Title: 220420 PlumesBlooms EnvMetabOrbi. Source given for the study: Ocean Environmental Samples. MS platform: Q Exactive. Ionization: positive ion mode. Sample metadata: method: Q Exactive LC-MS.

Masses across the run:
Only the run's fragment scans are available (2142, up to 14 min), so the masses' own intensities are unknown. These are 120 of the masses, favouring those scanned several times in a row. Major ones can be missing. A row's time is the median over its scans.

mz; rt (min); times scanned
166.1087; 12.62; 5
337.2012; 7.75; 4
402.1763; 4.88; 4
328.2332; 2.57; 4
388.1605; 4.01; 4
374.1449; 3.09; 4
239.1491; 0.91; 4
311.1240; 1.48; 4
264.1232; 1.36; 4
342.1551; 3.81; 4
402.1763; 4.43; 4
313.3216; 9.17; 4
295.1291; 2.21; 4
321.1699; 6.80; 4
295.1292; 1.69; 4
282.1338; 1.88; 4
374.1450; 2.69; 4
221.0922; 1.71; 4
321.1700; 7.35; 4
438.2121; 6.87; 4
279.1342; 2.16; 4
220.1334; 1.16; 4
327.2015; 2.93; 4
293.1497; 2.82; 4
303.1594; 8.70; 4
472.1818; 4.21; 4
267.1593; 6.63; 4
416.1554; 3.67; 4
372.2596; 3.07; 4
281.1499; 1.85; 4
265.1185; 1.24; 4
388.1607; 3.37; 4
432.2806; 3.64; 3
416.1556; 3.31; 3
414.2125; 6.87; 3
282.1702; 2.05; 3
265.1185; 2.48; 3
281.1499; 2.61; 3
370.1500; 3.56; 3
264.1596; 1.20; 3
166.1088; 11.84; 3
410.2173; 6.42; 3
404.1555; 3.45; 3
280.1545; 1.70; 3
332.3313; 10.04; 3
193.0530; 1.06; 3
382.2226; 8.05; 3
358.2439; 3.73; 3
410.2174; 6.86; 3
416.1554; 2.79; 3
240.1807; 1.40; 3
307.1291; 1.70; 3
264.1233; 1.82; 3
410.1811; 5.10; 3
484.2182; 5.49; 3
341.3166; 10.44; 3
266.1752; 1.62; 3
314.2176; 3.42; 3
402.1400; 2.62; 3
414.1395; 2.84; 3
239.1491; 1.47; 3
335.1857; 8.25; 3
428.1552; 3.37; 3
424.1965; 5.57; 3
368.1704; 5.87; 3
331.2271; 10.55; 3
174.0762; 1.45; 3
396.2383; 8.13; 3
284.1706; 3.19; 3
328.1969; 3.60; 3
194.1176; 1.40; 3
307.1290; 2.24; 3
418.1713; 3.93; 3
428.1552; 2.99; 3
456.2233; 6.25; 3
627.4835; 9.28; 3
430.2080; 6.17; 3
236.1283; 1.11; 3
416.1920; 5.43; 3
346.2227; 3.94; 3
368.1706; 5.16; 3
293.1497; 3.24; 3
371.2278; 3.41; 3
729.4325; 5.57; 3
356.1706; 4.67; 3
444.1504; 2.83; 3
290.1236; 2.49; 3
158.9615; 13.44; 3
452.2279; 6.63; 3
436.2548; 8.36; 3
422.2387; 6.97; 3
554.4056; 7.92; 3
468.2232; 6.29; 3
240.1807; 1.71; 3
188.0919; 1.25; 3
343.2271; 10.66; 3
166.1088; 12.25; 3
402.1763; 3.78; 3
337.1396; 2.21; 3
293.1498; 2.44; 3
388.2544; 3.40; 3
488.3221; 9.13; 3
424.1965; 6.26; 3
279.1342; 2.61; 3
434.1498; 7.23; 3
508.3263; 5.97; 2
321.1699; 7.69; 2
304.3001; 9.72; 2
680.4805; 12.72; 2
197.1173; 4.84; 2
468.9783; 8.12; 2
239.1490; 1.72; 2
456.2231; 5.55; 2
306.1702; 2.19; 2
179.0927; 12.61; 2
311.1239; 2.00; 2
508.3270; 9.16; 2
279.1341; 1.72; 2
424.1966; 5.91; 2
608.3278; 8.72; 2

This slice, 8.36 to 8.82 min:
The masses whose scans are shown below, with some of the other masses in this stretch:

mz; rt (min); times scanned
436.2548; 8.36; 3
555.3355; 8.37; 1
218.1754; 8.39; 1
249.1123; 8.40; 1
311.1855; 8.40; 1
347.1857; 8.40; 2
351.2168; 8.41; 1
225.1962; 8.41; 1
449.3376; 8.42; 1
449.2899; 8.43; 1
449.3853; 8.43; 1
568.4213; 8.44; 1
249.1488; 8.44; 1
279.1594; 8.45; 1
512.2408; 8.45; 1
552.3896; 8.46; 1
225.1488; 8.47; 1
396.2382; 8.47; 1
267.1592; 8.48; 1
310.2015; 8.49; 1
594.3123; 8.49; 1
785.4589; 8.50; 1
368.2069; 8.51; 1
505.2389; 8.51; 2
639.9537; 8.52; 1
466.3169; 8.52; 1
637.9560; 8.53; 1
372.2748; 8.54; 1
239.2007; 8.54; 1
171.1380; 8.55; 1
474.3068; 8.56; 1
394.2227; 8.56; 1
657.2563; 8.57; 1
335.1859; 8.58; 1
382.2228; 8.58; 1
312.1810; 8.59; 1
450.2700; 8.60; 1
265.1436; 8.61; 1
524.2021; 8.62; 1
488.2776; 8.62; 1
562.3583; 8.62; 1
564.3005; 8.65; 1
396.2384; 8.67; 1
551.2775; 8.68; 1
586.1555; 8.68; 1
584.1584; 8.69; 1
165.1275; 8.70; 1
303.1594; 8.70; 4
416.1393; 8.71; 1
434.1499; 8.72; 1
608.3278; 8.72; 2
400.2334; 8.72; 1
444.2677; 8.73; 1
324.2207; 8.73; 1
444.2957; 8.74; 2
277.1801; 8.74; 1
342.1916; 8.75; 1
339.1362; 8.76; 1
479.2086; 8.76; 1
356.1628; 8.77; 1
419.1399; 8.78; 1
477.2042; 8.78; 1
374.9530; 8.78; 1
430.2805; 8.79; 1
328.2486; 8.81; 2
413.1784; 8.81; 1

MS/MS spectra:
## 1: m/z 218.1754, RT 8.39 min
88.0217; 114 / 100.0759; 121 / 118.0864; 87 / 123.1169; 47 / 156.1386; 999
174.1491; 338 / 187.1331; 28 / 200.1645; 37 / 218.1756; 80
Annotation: Ion formula C11H24NO3+; adduct and structure open. Confidence 1.00.
Peaks:
  100.0759 = C5H10NO+
  118.0864 = C5H12NO2+
  123.1169 = C9H15+
  156.1386 = C9H18NO+
  174.1491 = C9H20NO2+
  218.1756 = C11H24NO3+ (precursor)

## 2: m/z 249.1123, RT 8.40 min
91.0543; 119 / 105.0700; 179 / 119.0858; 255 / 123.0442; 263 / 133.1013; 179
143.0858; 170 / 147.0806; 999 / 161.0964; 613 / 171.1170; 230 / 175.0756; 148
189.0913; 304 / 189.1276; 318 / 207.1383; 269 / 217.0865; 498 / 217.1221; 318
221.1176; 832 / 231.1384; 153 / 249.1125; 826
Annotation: Ion formula C14H17O4+; adduct and structure open. Confidence 1.00.
Peaks:
  91.0543 = C7H7+
  105.0700 = C8H9+
  119.0858 = C9H11+
  123.0442 = C7H7O2+
  133.1013 = C10H13+
  143.0858 = C11H11+
  147.0806 = C10H11O+
  161.0964 = C11H13O+
  171.1170 = C13H15+
  175.0756 = C11H11O2+
  189.0913 = C12H13O2+
  217.0865 = C13H13O3+
  221.1176 = C13H17O3+
  249.1125 = C14H17O4+ (precursor)

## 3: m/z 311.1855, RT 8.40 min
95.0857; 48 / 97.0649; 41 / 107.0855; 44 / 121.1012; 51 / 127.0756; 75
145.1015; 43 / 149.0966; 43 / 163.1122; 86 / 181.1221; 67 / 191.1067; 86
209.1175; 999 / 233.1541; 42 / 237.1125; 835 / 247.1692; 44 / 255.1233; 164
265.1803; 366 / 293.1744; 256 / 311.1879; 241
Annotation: Ion formula C17H27O5+; adduct and structure open. Confidence 0.94.
Peaks:
  95.0857 = C7H11+
  97.0649 = C6H9O+
  107.0855 = C8H11+
  121.1012 = C9H13+
  127.0756 = C7H11O2+
  145.1015 = C11H13+
  149.0966 = C10H13O+
  163.1122 = C11H15O+
  181.1221 = C11H17O2+
  191.1067 = C12H15O2+
  209.1175 = C12H17O3+
  233.1541 = C15H21O2+
  237.1125 = C13H17O4+
  247.1692 = C16H23O2+
  255.1233 = C13H19O5+
  265.1803 = C16H25O3+
  293.1744 = C17H25O4+
  311.1879 = C17H27O5+ (precursor)

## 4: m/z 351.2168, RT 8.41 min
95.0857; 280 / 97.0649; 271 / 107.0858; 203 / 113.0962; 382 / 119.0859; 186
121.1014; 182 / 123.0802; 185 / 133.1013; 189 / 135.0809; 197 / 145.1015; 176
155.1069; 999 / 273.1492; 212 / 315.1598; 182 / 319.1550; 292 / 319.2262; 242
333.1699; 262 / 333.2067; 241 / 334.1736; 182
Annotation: Tentative composition C20H31O5+. Another ion of the same compound would help confirm this. Confidence 0.50.
Peaks:
  95.0857 = C7H11+
  97.0649 = C6H9O+
  107.0858 = C8H11+
  113.0962 = C7H13O+
  119.0859 = C9H11+
  121.1014 = C9H13+
  123.0802 = C8H11O+
  133.1013 = C10H13+
  135.0809 = C9H11O+
  145.1015 = C11H13+
  155.1069 = C9H15O2+
  273.1492 = C17H21O3+
  333.2067 = C20H29O4+

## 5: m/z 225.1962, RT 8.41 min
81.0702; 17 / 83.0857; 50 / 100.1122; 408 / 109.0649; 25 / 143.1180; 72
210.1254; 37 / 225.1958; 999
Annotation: Ion formula C13H25N2O+; adduct and structure open. Confidence 1.00. Class: Organic carbonic acids and derivatives.
Peaks:
  81.0702 = C6H9+
  83.0857 = C6H11+
  100.1122 = C6H14N+
  109.0649 = C7H9O+
  143.1180 = C7H15N2O+
  225.1958 = C13H25N2O+ (precursor)

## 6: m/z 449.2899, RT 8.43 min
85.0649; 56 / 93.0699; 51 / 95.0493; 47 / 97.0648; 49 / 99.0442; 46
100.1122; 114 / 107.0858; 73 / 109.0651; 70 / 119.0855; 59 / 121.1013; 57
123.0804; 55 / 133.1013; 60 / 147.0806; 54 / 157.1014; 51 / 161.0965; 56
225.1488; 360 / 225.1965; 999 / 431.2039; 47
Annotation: Tentative composition C26H41O6+. Some main peaks are unassigned, so the spectrum may be mixed.

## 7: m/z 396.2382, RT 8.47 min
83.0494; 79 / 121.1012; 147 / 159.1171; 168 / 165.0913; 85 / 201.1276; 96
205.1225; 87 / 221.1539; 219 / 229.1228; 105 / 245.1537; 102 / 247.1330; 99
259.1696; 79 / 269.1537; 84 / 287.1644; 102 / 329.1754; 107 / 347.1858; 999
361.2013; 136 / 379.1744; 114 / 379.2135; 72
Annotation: Ion C21H34NO6+, likely [M+NH4]+ of C21H30O6; structure open. Confidence 0.98.
Peaks:
  83.0494 = C5H7O+
  121.1012 = C9H13+
  159.1171 = C12H15+
  165.0913 = C10H13O2+
  201.1276 = C14H17O+
  205.1225 = C13H17O2+
  221.1539 = C14H21O2+
  245.1537 = C16H21O2+
  247.1330 = C15H19O3+
  259.1696 = C17H23O2+
  269.1537 = C18H21O2+
  287.1644 = C18H23O3+
  329.1754 = C20H25O4+
  347.1858 = C20H27O5+
  361.2013 = C21H29O5+

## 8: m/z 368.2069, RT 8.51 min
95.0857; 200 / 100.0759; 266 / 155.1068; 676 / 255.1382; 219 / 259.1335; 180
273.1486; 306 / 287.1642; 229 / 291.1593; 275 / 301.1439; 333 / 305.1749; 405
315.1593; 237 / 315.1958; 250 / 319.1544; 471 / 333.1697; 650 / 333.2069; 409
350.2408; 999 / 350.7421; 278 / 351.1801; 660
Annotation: Ion formula C19H30NO6+; adduct and structure open. Confidence 1.00.
Peaks:
  95.0857 = C7H11+
  155.1068 = C9H15O2+
  255.1382 = C17H19O2+
  259.1335 = C16H19O3+
  273.1486 = C17H21O3+
  287.1642 = C18H23O3+
  291.1593 = C17H23O4+
  301.1439 = C18H21O4+
  305.1749 = C18H25O4+
  315.1593 = C19H23O4+
  319.1544 = C18H23O5+
  333.1697 = C19H25O5+
  351.1801 = C19H27O6+

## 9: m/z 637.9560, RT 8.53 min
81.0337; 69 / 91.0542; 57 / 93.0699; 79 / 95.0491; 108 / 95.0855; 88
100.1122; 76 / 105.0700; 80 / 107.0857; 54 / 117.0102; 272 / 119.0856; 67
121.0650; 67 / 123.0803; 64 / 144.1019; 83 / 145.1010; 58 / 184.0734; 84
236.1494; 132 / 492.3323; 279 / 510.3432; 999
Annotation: Low-mass fragments fit 145.1010 C11H13+, 144.1019 C7H14NO2+, 123.0803 C8H11O+, 121.0650 C8H9O+, 119.0856 C9H11+, 107.0857 C8H11+, 105.0700 C8H9+, 100.1122 C6H14N+, 95.0855 C7H11+, 95.0491 C6H7O+, 93.0699 C7H9+, 91.0542 C7H7+, 81.0337 C5H5O+. No confident formula. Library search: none.

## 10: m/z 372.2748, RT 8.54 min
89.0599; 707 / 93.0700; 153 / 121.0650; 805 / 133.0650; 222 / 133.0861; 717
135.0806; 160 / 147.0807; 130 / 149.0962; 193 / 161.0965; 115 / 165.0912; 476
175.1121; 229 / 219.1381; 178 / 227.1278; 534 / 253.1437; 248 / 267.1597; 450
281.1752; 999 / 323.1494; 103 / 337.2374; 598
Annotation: Ion C20H38NO5+, likely [M+NH4]+ of C20H34O5; structure open. Confidence 0.95.
Peaks:
  93.0700 = C7H9+
  121.0650 = C8H9O+
  133.0650 = C9H9O+
  135.0806 = C9H11O+
  147.0807 = C10H11O+
  149.0962 = C10H13O+
  161.0965 = C11H13O+
  165.0912 = C10H13O2+
  175.1121 = C12H15O+
  227.1278 = C12H19O4+
  337.2374 = C20H33O4+

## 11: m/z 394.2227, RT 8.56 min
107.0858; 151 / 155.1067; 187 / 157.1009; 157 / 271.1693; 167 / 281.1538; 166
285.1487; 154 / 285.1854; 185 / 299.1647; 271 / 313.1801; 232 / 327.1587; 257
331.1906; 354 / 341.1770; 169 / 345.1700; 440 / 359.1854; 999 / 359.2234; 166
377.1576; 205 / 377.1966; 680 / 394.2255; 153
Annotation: Ion C21H32NO6+, likely [M+NH4]+ of C21H28O6; structure open. Confidence 0.95.
Peaks:
  107.0858 = C8H11+
  155.1067 = C9H15O2+
  157.1009 = C12H13+
  271.1693 = C18H23O2+
  281.1538 = C19H21O2+
  285.1487 = C18H21O3+
  285.1854 = C19H25O2+
  299.1647 = C19H23O3+
  313.1801 = C20H25O3+
  327.1587 = C20H23O4+
  331.1906 = C20H27O4+
  345.1700 = C20H25O5+
  359.1854 = C21H27O5+
  377.1966 = C21H29O6+
  394.2255 = C21H32NO6+ (precursor)

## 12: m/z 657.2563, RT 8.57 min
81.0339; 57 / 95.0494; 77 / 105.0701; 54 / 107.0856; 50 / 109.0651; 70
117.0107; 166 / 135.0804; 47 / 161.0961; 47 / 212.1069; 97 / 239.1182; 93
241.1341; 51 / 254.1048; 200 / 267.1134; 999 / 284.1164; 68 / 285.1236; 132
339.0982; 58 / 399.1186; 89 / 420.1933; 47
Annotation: Ion C35H37N4O9+, likely [M+H]+ of C35H36N4O9; structure open. Confidence 0.87.
Peaks:
  81.0339 = C5H5O+
  95.0494 = C6H7O+
  105.0701 = C8H9+
  107.0856 = C8H11+
  109.0651 = C7H9O+
  135.0804 = C9H11O+
  161.0961 = C11H13O+
  212.1069 = C14H14NO+
  239.1182 = C15H15N2O+
  241.1341 = C15H17N2O+
  254.1048 = C15H14N2O2+•
  267.1134 = C16H15N2O2+
  285.1236 = C16H17N2O3+
  339.0982 = C18H15N2O5+
  399.1186 = C20H19N2O7+

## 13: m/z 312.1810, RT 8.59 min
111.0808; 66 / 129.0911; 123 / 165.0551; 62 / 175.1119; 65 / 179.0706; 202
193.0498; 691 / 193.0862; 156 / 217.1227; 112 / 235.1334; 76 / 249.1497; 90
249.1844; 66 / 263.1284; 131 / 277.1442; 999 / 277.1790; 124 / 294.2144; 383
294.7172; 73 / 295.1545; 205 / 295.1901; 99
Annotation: Tentative composition C16H26NO5+. Another ion of the same compound would help confirm this. Confidence 0.59.
Peaks:
  111.0808 = C7H11O+
  129.0911 = C7H13O2+
  165.0551 = C9H9O3+
  175.1119 = C12H15O+
  179.0706 = C10H11O3+
  193.0862 = C11H13O3+
  217.1227 = C14H17O2+
  235.1334 = C14H19O3+
  249.1497 = C15H21O3+
  263.1284 = C15H19O4+
  277.1442 = C16H21O4+
  295.1545 = C16H23O5+

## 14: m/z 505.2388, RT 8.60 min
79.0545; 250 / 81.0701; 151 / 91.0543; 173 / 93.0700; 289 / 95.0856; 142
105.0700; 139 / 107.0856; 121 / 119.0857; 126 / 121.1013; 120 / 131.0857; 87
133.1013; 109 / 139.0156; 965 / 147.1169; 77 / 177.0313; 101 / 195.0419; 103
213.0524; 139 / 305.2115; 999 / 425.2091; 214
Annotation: Low-mass fragments fit 147.1169 C11H15+, 133.1013 C10H13+, 131.0857 C10H11+, 121.1013 C9H13+, 119.0857 C9H11+, 107.0856 C8H11+, 105.0700 C8H9+, 95.0856 C7H11+, 93.0700 C7H9+, 91.0543 C7H7+, 81.0701 C6H9+, 79.0545 C6H7+. Commonly read as 91.0543 (benzyl or tropylium), though other structures fit. No confident formula. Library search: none.

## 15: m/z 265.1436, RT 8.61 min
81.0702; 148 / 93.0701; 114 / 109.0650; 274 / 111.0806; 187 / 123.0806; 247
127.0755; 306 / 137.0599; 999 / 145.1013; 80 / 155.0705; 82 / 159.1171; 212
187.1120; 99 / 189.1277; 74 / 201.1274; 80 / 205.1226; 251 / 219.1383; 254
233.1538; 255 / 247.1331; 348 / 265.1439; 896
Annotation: Ion formula C15H21O4+; adduct and structure open. Confidence 1.00.
Peaks:
  81.0702 = C6H9+
  93.0701 = C7H9+
  109.0650 = C7H9O+
  111.0806 = C7H11O+
  123.0806 = C8H11O+
  127.0755 = C7H11O2+
  137.0599 = C8H9O2+
  145.1013 = C11H13+
  155.0705 = C8H11O3+
  159.1171 = C12H15+
  187.1120 = C13H15O+
  189.1277 = C13H17O+
  201.1274 = C14H17O+
  205.1226 = C13H17O2+
  219.1383 = C14H19O2+
  247.1331 = C15H19O3+
  265.1439 = C15H21O4+ (precursor)

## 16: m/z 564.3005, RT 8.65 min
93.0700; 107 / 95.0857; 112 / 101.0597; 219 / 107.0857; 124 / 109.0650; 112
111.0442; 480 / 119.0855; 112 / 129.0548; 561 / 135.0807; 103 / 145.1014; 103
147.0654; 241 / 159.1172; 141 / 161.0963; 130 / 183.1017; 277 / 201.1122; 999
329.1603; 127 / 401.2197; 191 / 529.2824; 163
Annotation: Ion C26H46NO12+, likely [M+NH4]+ of C26H42O12; structure open. Confidence 0.90. Class: Carboxylic acids and derivatives. A better scan would help confirm this.
Peaks:
  93.0700 = C7H9+
  95.0857 = C7H11+
  101.0597 = C5H9O2+
  107.0857 = C8H11+
  109.0650 = C7H9O+
  111.0442 = C6H7O2+
  119.0855 = C9H11+
  129.0548 = C6H9O3+
  135.0807 = C9H11O+
  145.1014 = C11H13+
  147.0654 = C6H11O4+
  159.1172 = C12H15+
  161.0963 = C11H13O+
  183.1017 = C10H15O3+
  201.1122 = C10H17O4+
  329.1603 = C16H25O7+
  401.2197 = C23H31NO5+•
Ranked candidates for C26H42O12 [M+NH4]+:
  O=C(O)CCCCC(=O)OCCCCOC(=O)CCCCC(=O)OCCCCOC(=O)CCCCC(=O)O (in silico) 0.14
  not listed 0.86

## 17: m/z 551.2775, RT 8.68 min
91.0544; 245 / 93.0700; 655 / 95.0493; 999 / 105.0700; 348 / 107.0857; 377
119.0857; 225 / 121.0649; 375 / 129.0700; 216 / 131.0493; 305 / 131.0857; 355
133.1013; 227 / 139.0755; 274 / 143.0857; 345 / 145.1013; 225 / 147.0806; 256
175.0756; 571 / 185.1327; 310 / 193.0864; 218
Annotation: Low-mass fragments fit 145.1013 C11H13+, 143.0857 C11H11+, 139.0755 C8H11O2+, 133.1013 C10H13+, 131.0857 C10H11+, 129.0700 C10H9+, 121.0649 C8H9O+, 119.0857 C9H11+, 107.0857 C8H11+, 105.0700 C8H9+, 95.0493 C6H7O+, 93.0700 C7H9+, 91.0544 C7H7+. Commonly read as 91.0544 (benzyl or tropylium), though other structures fit. Tentative formulas, best first: C29H44O8P+, score 0.35. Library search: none. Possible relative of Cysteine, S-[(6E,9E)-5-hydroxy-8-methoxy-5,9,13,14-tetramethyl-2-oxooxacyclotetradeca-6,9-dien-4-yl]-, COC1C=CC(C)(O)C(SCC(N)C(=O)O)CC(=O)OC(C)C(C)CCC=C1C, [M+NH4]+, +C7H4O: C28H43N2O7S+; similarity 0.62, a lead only.

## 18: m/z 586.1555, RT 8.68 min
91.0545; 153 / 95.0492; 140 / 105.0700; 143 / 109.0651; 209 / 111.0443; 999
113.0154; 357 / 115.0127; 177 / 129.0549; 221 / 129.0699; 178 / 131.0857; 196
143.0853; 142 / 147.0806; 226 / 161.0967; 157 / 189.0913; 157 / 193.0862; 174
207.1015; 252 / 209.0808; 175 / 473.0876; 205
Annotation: Tentative composition C28H28NO13+. Confidence 0.52.
Peaks:
  91.0545 = C7H7+
  95.0492 = C6H7O+
  105.0700 = C8H9+
  109.0651 = C7H9O+
  111.0443 = C6H7O2+
  129.0549 = C6H9O3+
  129.0699 = C10H9+
  131.0857 = C10H11+
  143.0853 = C11H11+
  147.0806 = C10H11O+
  161.0967 = C11H13O+
  189.0913 = C12H13O2+
  193.0862 = C11H13O3+
  207.1015 = C12H15O3+
  209.0808 = C11H13O4+
  473.0876 = C26H17O9+

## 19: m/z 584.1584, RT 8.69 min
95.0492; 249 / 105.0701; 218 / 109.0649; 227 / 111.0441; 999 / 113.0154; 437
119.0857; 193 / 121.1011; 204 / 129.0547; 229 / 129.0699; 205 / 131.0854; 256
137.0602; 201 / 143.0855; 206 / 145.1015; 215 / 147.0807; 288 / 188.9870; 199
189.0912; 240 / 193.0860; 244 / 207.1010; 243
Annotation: Low-mass fragments fit 145.1015 C11H13+, 143.0855 C11H11+, 137.0602 C8H9O2+, 131.0854 C10H11+, 129.0699 C10H9+, 129.0547 C6H9O3+, 121.1011 C9H13+, 119.0857 C9H11+, 111.0441 C6H7O2+, 109.0649 C7H9O+, 105.0701 C8H9+, 95.0492 C6H7O+. No confident formula. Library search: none.

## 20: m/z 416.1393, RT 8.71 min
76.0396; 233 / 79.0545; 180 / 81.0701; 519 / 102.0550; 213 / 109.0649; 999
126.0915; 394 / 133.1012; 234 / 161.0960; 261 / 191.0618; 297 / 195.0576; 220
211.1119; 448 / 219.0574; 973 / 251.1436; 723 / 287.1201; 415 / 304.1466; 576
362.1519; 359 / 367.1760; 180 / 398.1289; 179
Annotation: Tentative composition C20H28Cl2NO4+. Confidence 0.69.
Peaks:
  76.0396 = C2H6NO2+
  79.0545 = C6H7+
  81.0701 = C6H9+
  102.0550 = C4H8NO2+
  109.0649 = C7H9O+
  126.0915 = C7H12NO+
  133.1012 = C10H13+
  161.0960 = C11H13O+
  191.0618 = C12H12Cl+
  195.0576 = C11H12ClO+
  211.1119 = C15H15O+
  219.0574 = C13H12ClO+
  251.1436 = C18H19O+
  287.1201 = C18H20ClO+
  304.1466 = C18H23ClNO+
  362.1519 = C20H25ClNO3+
  398.1289 = C20H26Cl2NO3+

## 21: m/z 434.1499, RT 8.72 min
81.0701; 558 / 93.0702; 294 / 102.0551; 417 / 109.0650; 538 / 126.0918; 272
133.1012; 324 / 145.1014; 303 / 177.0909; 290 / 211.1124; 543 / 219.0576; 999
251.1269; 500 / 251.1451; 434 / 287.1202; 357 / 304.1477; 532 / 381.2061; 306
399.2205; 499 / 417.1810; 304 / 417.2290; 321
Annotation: Tentative composition C20H30Cl2NO5+. Another ion of the same compound would help confirm this. Confidence 0.64.
Peaks:
  81.0701 = C6H9+
  93.0702 = C7H9+
  102.0551 = C4H8NO2+
  109.0650 = C7H9O+
  126.0918 = C7H12NO+
  133.1012 = C10H13+
  145.1014 = C11H13+
  177.0909 = C11H13O2+
  211.1124 = C15H15O+
  219.0576 = C13H12ClO+
  287.1202 = C18H20ClO+

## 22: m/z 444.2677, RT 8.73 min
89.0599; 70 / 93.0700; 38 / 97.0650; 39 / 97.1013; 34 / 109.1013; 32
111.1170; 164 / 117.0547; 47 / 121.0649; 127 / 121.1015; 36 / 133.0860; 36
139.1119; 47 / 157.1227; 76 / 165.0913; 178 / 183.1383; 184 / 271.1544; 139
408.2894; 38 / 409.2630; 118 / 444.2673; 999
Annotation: Low-mass fragments fit 165.0913 C10H13O2+, 157.1227 C9H17O2+, 139.1119 C9H15O+, 133.0860 C6H13O3+, 121.1015 C9H13+, 121.0649 C8H9O+, 117.0547 C5H9O3+, 111.1170 C8H15+, 109.1013 C8H13+, 97.1013 C7H13+, 97.0650 C6H9O+, 93.0700 C7H9+, 89.0599 C4H9O2+. Commonly read as 133.0860 (polyethylene glycol unit), 89.0599 (polyethylene glycol unit), though other structures fit. No confident formula. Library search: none.

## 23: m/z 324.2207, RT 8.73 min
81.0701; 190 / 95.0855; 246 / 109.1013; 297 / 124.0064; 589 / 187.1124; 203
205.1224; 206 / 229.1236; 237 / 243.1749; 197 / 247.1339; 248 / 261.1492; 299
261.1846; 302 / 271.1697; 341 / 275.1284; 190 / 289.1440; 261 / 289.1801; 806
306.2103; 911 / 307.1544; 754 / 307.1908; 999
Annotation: Ion formula C15H34NO4S+; adduct and structure open. A better scan would help confirm this.

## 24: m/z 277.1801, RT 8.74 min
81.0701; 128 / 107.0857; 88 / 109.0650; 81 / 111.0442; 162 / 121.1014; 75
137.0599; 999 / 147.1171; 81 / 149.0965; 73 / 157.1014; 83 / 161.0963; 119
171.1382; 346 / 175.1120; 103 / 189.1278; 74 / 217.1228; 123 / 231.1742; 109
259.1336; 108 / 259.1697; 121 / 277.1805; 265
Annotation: Ion formula C17H25O3+; adduct and structure open. Confidence 1.00.
Peaks:
  81.0701 = C6H9+
  107.0857 = C8H11+
  109.0650 = C7H9O+
  111.0442 = C6H7O2+
  121.1014 = C9H13+
  137.0599 = C8H9O2+
  147.1171 = C11H15+
  149.0965 = C10H13O+
  157.1014 = C12H13+
  161.0963 = C11H13O+
  171.1382 = C10H19O2+
  175.1120 = C12H15O+
  189.1278 = C13H17O+
  217.1228 = C14H17O2+
  231.1742 = C16H23O+
  259.1697 = C17H23O2+
  277.1805 = C17H25O3+ (precursor)

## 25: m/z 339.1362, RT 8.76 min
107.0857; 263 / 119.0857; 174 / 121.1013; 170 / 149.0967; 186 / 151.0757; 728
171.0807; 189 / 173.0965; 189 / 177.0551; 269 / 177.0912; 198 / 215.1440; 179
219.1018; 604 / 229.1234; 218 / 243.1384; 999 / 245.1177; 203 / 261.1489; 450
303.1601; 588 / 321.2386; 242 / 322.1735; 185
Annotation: Tentative composition C18H24ClO4+. Another ion of the same compound would help confirm this. Confidence 0.65.
Peaks:
  107.0857 = C8H11+
  119.0857 = C9H11+
  121.1013 = C9H13+
  149.0967 = C10H13O+
  151.0757 = C9H11O2+
  171.0807 = C12H11O+
  173.0965 = C12H13O+
  177.0551 = C10H9O3+
  177.0912 = C11H13O2+
  215.1440 = C15H19O+
  219.1018 = C13H15O3+
  229.1234 = C15H17O2+
  243.1384 = C16H19O2+
  245.1177 = C15H17O3+
  261.1489 = C16H21O3+
  303.1601 = C18H23O4+

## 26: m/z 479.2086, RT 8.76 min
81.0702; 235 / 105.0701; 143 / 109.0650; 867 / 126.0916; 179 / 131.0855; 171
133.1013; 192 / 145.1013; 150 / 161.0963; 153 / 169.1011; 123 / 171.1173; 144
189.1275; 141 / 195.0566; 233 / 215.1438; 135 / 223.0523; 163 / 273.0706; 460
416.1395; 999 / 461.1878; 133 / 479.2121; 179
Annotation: Low-mass fragments fit 171.1173 C13H15+, 169.1011 C13H13+, 145.1013 C11H13+, 133.1013 C10H13+, 131.0855 C10H11+, 126.0916 C7H12NO+, 109.0650 C7H9O+, 105.0701 C8H9+, 81.0702 C6H9+. No confident formula. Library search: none.

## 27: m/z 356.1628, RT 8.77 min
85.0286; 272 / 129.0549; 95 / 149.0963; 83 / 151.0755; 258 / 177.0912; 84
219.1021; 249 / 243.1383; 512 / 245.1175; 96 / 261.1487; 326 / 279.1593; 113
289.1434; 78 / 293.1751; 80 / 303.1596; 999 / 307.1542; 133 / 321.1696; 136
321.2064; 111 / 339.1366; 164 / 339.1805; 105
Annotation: Probably not a sample metabolite as such: calcium adduct ion, CaC15H28N2O5+. Confidence 0.64.

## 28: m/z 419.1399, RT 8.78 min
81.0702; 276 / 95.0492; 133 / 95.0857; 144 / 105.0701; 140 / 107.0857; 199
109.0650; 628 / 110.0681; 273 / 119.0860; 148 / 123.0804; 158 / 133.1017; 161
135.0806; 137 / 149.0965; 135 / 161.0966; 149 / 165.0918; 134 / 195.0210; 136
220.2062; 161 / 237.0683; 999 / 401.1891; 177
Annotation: Low-mass fragments fit 149.0965 C10H13O+, 135.0806 C9H11O+, 133.1017 C10H13+, 123.0804 C8H11O+, 119.0860 C9H11+, 109.0650 C7H9O+, 107.0857 C8H11+, 105.0701 C8H9+, 95.0857 C7H11+, 95.0492 C6H7O+, 81.0702 C6H9+. No confident formula. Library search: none.

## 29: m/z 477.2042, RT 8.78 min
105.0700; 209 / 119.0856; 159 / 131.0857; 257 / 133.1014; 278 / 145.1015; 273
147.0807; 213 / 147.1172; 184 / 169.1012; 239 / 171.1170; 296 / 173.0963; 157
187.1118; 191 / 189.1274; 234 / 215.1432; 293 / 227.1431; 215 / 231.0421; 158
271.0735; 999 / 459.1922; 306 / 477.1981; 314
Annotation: Low-mass fragments fit 171.1170 C13H15+, 169.1012 C13H13+, 147.1172 C11H15+, 145.1015 C11H13+, 133.1014 C10H13+, 131.0857 C10H11+, 119.0856 C9H11+, 105.0700 C8H9+. No confident formula. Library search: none.

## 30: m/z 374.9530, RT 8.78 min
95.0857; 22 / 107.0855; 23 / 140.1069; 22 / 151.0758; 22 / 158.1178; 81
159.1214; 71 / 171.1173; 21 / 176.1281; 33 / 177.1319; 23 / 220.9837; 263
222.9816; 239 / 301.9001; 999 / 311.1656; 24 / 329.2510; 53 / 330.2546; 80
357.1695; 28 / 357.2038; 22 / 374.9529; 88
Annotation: Low-mass fragments fit 158.1178 C8H16NO2+. Tentative formulas, best first: C16H9BrClN2O2+, score 0.47. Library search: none.

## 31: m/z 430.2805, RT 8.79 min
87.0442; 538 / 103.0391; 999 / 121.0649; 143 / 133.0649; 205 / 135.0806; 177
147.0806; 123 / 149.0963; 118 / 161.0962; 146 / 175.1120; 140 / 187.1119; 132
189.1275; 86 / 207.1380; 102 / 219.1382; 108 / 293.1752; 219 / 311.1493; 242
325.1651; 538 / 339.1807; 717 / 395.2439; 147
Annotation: Tentative composition C22H40NO7+. Confidence 0.75.
Peaks:
  87.0442 = C4H7O2+
  103.0391 = C4H7O3+
  121.0649 = C8H9O+
  133.0649 = C9H9O+
  135.0806 = C9H11O+
  147.0806 = C10H11O+
  149.0963 = C10H13O+
  161.0962 = C11H13O+
  175.1120 = C12H15O+
  187.1119 = C13H15O+
  189.1275 = C13H17O+
  207.1380 = C13H19O2+
  219.1382 = C14H19O2+
  395.2439 = C22H35O6+

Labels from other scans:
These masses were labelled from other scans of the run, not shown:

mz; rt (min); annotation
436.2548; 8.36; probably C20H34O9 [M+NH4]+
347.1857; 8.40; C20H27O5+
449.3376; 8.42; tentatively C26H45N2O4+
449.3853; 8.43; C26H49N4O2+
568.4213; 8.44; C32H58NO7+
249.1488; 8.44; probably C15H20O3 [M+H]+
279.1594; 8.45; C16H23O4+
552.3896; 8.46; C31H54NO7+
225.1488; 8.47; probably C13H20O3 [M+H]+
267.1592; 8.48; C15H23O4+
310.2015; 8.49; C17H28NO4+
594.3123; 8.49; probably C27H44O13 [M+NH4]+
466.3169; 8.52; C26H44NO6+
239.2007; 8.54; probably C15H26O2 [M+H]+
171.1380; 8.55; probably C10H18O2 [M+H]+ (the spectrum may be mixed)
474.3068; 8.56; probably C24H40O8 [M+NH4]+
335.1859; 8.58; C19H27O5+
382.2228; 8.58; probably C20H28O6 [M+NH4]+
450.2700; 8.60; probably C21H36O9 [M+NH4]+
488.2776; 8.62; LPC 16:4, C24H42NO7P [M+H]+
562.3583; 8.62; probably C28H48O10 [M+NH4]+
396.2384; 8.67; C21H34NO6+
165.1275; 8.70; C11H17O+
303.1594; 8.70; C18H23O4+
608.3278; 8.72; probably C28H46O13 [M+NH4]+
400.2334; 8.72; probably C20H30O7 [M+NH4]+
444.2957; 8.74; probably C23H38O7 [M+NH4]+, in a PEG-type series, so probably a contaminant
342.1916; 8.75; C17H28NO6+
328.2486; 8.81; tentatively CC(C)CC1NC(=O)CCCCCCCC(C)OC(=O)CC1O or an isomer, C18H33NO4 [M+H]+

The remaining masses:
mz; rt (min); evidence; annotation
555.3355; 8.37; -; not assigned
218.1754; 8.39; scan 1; C11H24NO3+
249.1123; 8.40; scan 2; C14H17O4+
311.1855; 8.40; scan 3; C17H27O5+
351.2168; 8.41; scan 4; tentatively C20H31O5+
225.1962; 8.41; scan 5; C13H25N2O+
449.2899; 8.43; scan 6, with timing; probably [2M+H]+ of the molecule that gives 225.1488 (C13H20O3)
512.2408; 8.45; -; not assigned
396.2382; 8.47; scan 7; probably C21H30O6 [M+NH4]+
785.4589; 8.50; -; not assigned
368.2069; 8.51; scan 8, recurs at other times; C19H30NO6+ (perhaps background, or a peak's tail)
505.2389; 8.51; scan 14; not assigned
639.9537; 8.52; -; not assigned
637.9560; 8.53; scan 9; not assigned
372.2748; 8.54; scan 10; probably C20H34O5 [M+NH4]+
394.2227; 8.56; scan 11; probably C21H28O6 [M+NH4]+
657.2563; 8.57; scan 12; probably C35H36N4O9 [M+H]+
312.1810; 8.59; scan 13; tentatively C16H26NO5+
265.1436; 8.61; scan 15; C15H21O4+
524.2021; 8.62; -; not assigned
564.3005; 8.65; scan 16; probably C26H42O12 [M+NH4]+
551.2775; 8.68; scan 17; not assigned
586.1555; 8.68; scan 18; tentatively C28H28NO13+
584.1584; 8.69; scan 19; not assigned
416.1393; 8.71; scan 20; tentatively C20H28Cl2NO4+
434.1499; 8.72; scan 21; tentatively C20H30Cl2NO5+
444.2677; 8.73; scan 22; not assigned
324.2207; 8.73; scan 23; probably C15H34NO4S+
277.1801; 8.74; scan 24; C17H25O3+
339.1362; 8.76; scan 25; tentatively C18H24ClO4+
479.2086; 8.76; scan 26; not assigned
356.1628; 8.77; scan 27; probably a calcium adduct ion
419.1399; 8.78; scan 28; not assigned
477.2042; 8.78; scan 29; not assigned
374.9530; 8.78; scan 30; not assigned
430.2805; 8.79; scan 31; tentatively C22H40NO7+
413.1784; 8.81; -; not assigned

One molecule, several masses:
- At 8.47 min, 2 masses probably come from one molecule, C13H20O3: 225.1488 [M+H]+ and 449.2899 [2M+H]+.